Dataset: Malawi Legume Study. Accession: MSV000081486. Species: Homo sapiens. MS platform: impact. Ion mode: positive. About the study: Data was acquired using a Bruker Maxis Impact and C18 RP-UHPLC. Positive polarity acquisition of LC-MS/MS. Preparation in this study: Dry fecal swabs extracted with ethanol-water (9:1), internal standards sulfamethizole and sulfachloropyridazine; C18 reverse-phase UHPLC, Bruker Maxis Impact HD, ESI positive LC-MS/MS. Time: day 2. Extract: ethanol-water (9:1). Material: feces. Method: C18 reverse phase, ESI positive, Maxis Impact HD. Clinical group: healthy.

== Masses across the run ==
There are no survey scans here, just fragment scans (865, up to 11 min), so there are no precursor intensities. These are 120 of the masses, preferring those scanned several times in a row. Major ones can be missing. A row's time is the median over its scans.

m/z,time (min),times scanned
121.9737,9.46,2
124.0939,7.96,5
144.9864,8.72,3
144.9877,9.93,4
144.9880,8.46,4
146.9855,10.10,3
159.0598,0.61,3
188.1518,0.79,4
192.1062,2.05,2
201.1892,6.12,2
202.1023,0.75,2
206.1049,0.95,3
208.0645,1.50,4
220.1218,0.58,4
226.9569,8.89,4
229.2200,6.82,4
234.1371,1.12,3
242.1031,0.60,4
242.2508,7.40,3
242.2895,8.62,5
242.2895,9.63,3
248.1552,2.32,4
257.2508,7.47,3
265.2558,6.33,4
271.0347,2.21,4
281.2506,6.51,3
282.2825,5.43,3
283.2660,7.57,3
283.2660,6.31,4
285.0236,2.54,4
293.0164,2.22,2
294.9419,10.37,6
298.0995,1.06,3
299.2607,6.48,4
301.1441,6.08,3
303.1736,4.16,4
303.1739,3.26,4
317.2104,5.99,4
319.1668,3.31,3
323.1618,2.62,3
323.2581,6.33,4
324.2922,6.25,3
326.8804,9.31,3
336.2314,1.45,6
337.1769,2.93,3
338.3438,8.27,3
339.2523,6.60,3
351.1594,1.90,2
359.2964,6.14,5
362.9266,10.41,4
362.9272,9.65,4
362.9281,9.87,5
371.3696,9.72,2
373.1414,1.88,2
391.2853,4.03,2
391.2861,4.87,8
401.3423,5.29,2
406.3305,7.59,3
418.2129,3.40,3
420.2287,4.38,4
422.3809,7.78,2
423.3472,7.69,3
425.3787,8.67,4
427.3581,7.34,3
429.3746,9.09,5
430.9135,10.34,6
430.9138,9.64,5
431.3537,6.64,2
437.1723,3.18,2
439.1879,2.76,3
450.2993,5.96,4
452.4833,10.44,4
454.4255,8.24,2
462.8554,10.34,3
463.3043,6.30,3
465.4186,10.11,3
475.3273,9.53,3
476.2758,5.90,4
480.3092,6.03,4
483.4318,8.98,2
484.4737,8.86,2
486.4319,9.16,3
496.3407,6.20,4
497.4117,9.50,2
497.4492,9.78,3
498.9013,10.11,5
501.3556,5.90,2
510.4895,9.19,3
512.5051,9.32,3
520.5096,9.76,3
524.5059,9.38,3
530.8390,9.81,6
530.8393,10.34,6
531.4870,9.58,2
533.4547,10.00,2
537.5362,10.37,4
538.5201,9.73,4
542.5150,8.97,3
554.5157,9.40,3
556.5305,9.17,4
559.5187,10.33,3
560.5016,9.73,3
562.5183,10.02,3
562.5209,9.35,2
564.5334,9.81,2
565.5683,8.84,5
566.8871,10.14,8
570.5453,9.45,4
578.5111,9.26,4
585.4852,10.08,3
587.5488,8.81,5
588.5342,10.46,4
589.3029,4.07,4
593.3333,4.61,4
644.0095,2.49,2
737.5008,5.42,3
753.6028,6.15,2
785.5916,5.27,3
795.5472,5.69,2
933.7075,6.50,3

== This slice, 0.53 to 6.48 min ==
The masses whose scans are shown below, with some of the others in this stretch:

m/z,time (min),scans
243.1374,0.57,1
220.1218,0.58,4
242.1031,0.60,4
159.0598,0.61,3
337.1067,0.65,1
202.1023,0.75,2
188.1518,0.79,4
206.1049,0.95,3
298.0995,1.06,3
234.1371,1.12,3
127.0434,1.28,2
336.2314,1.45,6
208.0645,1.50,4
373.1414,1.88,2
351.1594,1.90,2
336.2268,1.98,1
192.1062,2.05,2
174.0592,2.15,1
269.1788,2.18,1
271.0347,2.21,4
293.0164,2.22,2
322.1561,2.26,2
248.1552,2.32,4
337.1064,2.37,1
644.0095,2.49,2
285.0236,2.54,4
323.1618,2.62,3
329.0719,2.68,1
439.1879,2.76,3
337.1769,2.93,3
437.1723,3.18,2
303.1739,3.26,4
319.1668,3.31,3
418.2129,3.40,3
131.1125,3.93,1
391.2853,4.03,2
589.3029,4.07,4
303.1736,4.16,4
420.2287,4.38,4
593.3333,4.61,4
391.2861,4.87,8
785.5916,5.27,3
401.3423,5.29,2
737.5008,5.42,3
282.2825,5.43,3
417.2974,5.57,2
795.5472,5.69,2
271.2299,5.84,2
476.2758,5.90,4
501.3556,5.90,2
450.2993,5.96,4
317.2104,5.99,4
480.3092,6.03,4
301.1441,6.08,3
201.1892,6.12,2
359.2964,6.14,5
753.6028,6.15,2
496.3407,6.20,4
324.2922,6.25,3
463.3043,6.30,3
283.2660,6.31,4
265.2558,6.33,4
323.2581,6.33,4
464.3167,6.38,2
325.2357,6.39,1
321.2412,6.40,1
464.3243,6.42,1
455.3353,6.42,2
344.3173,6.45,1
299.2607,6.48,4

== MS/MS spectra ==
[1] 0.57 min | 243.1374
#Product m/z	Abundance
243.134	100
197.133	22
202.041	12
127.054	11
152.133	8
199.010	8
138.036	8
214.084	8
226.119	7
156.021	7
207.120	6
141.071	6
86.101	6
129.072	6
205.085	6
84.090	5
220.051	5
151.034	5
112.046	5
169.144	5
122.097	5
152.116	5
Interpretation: Tentative composition C16H19O2+. This scan alone may not settle the call.

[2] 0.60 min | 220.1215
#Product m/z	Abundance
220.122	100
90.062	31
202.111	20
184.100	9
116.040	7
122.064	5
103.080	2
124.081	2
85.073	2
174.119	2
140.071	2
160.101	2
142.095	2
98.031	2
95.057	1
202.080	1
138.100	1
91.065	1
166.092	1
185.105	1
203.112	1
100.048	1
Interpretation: Neutral losses: H2O to 202.111, 2 H2O to 184.100.

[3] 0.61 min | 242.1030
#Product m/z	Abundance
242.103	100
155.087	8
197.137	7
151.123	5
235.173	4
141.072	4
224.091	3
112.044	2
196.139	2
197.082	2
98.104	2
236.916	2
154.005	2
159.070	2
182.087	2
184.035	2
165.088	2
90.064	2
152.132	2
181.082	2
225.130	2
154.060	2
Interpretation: Neutral losses: H2O to 224.091, CH3NO to 197.082.

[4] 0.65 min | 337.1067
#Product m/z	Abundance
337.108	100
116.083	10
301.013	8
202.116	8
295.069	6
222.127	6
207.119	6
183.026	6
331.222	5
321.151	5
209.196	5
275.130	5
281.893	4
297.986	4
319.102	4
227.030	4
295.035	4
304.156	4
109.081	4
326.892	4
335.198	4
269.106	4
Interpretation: Tentative composition C18H18NaO5+. This ion alone may not settle the call.

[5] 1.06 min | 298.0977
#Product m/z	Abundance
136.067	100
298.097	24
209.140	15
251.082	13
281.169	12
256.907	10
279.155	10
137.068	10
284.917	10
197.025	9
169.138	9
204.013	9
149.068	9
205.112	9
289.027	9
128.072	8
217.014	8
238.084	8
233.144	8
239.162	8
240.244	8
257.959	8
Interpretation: [M+H]+ of C11H15N5O3S; best candidate, uncertain: 5'-methylthioadenosine, CSCC1OC(n2cnc3c(N)ncnc32)C(O)C1O. This scan alone may not settle the call. (p = 0.52).
Annotated peaks:
  298.097 precursor
  128.072 C6H10NO2+
Chance of each structure for C11H15N5O3S [M+H]+:
  5'-methylthioadenosine, CSCC1OC(n2cnc3c(N)ncnc32)C(O)C1O (52%)
  CSC1C(O)C(CO)OC1n1cnc2c(N)ncnc21 (9%)
  CC1(n2cnc3c(N)ncnc32)OC(CO)C(O)C1S (4%)
  none of these (35%)

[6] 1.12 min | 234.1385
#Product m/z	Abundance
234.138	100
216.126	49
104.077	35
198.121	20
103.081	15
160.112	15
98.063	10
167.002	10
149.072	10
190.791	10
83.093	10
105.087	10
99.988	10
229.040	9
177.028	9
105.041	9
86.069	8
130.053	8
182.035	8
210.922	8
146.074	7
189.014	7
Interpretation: Not annotated.

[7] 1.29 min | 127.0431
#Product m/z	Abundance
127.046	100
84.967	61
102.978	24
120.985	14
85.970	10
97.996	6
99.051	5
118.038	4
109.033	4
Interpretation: Reads as inorganic or metal-containing ion. This scan alone may not settle the call. (p = 0.65)

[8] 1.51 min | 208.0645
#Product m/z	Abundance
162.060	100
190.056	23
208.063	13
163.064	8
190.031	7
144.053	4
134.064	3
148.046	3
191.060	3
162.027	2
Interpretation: Composition C7H14NO4S+; not identified further. This scan alone may not settle the call.

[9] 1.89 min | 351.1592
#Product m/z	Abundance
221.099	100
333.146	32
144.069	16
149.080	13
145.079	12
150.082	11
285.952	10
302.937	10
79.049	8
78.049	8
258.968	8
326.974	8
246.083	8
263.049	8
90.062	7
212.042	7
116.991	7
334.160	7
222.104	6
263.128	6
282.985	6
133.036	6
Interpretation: Formula candidates: C14H27N2O6S+, score 0.15.

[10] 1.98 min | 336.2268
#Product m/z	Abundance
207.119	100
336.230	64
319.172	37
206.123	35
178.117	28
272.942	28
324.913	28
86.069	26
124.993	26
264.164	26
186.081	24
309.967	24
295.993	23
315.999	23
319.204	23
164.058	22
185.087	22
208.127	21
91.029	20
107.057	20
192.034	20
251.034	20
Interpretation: Tentative composition C18H30N3O3+. This scan alone may not settle the call. Some main peaks are unassigned, so the spectrum may be mixed.

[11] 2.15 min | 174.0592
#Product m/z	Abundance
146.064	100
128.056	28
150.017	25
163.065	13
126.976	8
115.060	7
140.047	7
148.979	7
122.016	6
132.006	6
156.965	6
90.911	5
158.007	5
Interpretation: Tentative composition C7H12NO2S+. This scan alone may not settle the call. (p = 0.68).
Annotated peaks:
  146.064 C6H12NOS+ (loss of CO)

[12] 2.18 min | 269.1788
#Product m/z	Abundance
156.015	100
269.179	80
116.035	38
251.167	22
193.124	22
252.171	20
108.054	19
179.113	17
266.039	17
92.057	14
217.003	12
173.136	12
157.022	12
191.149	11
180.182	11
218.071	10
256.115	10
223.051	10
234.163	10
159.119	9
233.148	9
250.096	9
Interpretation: Neutral losses: H2O to 251.167.

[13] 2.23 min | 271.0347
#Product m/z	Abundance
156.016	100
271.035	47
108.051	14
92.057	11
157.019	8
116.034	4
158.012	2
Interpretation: Best structure, with high confidence: sulfamethizole, Cc1nnc(NS(=O)(=O)c2ccc(N)cc2)s1 (C9H10N4O2S2, [M+H]+).

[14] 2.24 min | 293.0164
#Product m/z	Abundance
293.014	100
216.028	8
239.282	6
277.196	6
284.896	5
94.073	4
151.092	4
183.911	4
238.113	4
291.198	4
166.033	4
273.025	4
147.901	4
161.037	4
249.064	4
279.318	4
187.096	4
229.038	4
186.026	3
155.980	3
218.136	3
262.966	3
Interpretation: Comes out with scan 13, and the two masses fit one molecule, C9H10N4O2S2, as [M+H]+ there and [M+Na]+ here. That would make the ion C9H10N4NaO2S2+.

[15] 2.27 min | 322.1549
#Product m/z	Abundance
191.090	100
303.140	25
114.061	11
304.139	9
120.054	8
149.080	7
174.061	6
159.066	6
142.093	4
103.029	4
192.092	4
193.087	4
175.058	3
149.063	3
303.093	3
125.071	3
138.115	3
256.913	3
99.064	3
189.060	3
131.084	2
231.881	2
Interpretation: C19H20N3O2+; most likely C19H19N3O2 as [M+H]+. No structure assigned. Some main peaks are unassigned, so the spectrum may be mixed.

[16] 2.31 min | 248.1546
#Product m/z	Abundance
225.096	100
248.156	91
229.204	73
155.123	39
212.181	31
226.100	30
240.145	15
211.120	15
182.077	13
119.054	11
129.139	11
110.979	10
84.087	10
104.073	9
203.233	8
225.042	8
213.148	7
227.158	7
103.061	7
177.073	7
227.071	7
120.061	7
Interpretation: Low-mass fragments fit 129.139 C7H17N2+.

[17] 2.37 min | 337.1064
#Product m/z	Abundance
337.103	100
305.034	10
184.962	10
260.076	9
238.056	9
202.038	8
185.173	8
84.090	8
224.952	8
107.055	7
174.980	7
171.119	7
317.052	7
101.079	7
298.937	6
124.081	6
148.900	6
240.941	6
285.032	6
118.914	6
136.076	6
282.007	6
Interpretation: Tentative composition C18H18NaO5+. This ion alone may not settle the call.

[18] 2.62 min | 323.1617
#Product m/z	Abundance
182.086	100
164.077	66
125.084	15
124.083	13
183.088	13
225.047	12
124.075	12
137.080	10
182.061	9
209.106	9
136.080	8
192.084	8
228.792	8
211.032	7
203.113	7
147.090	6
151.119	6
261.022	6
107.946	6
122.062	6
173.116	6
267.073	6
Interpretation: Tentative composition C16H23N2O5+. This scan alone may not settle the call. Some main peaks are unassigned, so the spectrum may be mixed.

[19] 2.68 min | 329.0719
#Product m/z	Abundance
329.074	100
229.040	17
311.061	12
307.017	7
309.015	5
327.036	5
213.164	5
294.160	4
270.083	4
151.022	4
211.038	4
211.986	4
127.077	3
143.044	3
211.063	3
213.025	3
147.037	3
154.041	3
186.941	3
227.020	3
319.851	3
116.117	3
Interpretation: Neutral losses: H2O to 311.061. Low-mass fragments fit 116.117 C5H14N3+.

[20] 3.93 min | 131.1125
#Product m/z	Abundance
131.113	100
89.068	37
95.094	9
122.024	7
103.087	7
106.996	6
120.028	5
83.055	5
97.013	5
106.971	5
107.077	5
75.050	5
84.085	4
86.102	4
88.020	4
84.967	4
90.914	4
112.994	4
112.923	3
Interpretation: Neutral losses: C4H8 to 75.050.

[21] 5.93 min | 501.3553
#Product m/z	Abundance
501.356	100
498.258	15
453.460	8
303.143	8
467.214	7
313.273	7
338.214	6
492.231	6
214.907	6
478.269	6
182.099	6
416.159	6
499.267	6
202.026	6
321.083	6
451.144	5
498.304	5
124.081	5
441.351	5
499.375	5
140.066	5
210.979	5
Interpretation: Not annotated.

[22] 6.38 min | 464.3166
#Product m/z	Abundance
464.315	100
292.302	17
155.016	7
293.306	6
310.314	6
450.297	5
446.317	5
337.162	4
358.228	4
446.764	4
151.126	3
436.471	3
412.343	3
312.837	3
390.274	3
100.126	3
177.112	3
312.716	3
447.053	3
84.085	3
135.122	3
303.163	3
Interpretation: Composition C23H47NO6P+; not identified further. This scan alone may not settle the call.

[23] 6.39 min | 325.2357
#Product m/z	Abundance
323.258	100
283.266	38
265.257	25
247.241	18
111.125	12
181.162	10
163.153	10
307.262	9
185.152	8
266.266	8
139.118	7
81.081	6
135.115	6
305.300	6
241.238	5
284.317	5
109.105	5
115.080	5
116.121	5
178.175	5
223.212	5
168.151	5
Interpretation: Composition C17H34NaO4+; not identified further. This ion alone may not settle the call. Some main peaks are unassigned, so the spectrum may be mixed.

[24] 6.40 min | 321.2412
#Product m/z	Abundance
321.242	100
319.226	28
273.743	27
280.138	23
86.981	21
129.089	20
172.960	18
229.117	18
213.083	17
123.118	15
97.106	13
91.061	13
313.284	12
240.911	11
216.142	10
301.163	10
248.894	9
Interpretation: Tentative composition C20H33O3+. This scan alone may not settle the call. Some main peaks are unassigned, so the spectrum may be mixed.

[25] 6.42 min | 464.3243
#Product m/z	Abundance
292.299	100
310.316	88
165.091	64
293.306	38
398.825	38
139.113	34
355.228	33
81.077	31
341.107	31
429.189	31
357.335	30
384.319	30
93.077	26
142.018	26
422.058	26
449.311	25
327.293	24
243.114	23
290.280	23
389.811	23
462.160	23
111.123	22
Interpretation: Low-mass fragments fit 139.113 C9H15O+.

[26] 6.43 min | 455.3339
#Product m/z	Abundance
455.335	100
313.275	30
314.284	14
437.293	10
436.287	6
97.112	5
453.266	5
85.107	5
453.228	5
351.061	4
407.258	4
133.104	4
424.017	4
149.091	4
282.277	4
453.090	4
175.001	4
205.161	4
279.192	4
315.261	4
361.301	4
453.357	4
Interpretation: Tentative composition C24H48NaO6+. This scan alone may not settle the call.

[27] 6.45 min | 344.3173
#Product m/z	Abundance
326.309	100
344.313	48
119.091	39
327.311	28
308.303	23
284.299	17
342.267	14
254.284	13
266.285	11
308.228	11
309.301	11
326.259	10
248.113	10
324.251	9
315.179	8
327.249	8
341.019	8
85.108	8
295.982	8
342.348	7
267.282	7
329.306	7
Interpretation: Composition C20H42NO3+; not identified further.

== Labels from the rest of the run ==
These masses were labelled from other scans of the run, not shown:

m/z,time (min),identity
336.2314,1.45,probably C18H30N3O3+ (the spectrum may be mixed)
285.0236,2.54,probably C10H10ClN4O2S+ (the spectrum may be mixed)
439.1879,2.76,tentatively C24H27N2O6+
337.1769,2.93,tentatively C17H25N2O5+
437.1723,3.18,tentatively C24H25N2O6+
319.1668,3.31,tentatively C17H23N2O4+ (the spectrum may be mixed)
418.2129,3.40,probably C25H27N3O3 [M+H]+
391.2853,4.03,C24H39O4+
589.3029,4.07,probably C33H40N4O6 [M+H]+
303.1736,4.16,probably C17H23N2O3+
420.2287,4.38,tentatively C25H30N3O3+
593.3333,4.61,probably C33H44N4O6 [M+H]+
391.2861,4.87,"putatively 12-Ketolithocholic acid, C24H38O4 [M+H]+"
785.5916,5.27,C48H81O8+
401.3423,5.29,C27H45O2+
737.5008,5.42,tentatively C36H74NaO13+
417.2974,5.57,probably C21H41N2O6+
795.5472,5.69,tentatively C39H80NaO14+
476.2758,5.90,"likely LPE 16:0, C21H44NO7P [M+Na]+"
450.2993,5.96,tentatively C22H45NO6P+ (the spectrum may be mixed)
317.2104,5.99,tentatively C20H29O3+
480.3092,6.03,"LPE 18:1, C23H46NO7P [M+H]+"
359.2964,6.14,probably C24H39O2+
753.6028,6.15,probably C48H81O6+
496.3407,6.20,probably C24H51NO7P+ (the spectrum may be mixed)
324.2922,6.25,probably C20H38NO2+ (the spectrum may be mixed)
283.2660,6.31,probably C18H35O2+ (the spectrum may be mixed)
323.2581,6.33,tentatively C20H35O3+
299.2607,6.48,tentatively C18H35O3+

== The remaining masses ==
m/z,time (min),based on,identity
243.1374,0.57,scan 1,tentatively C16H19O2+
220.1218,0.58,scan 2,not assigned
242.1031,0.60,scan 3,not assigned
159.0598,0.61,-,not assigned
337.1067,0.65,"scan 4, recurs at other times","tentatively C18H18NaO5+ (perhaps background, or a peak's tail)"
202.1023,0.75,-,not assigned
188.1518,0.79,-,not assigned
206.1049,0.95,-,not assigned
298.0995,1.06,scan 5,"tentatively 5'-methylthioadenosine, C11H15N5O3S [M+H]+"
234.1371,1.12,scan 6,not assigned
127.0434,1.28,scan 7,probably an inorganic or metal-containing ion
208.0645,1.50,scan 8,probably C7H14NO4S+
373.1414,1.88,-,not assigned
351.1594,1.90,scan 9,not assigned
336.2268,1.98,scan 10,tentatively C18H30N3O3+ (the spectrum may be mixed)
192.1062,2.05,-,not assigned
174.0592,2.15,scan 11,tentatively C7H12NO2S+
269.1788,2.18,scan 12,not assigned
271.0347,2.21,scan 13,"likely sulfamethizole, C9H10N4O2S2 [M+H]+, often an added standard"
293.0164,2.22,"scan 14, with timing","probably [M+Na]+ of the molecule that gives 271.0347 (likely sulfamethizole), often an added standard"
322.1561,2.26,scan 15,probably C19H19N3O2 [M+H]+ (the spectrum may be mixed)
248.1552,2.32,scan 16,not assigned
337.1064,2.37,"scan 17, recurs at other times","tentatively C18H18NaO5+ (perhaps background, or a peak's tail)"
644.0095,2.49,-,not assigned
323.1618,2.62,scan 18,tentatively C16H23N2O5+ (the spectrum may be mixed)
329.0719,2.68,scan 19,not assigned
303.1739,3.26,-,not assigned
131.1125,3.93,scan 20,not assigned
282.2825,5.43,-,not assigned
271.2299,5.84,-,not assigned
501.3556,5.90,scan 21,not assigned
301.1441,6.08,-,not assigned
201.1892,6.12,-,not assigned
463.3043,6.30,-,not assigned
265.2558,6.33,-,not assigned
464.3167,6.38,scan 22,probably C23H47NO6P+
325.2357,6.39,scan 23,probably C17H34NaO4+ (the spectrum may be mixed)
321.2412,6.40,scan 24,tentatively C20H33O3+ (the spectrum may be mixed)
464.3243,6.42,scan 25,not assigned
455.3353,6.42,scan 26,tentatively C24H48NaO6+
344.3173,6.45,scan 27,probably C20H42NO3+

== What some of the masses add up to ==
- At 2.21 min, 2 masses probably come from one molecule, likely sulfamethizole (C9H10N4O2S2), often an added standard: 271.0347 [M+H]+ and 293.0164 [M+Na]+.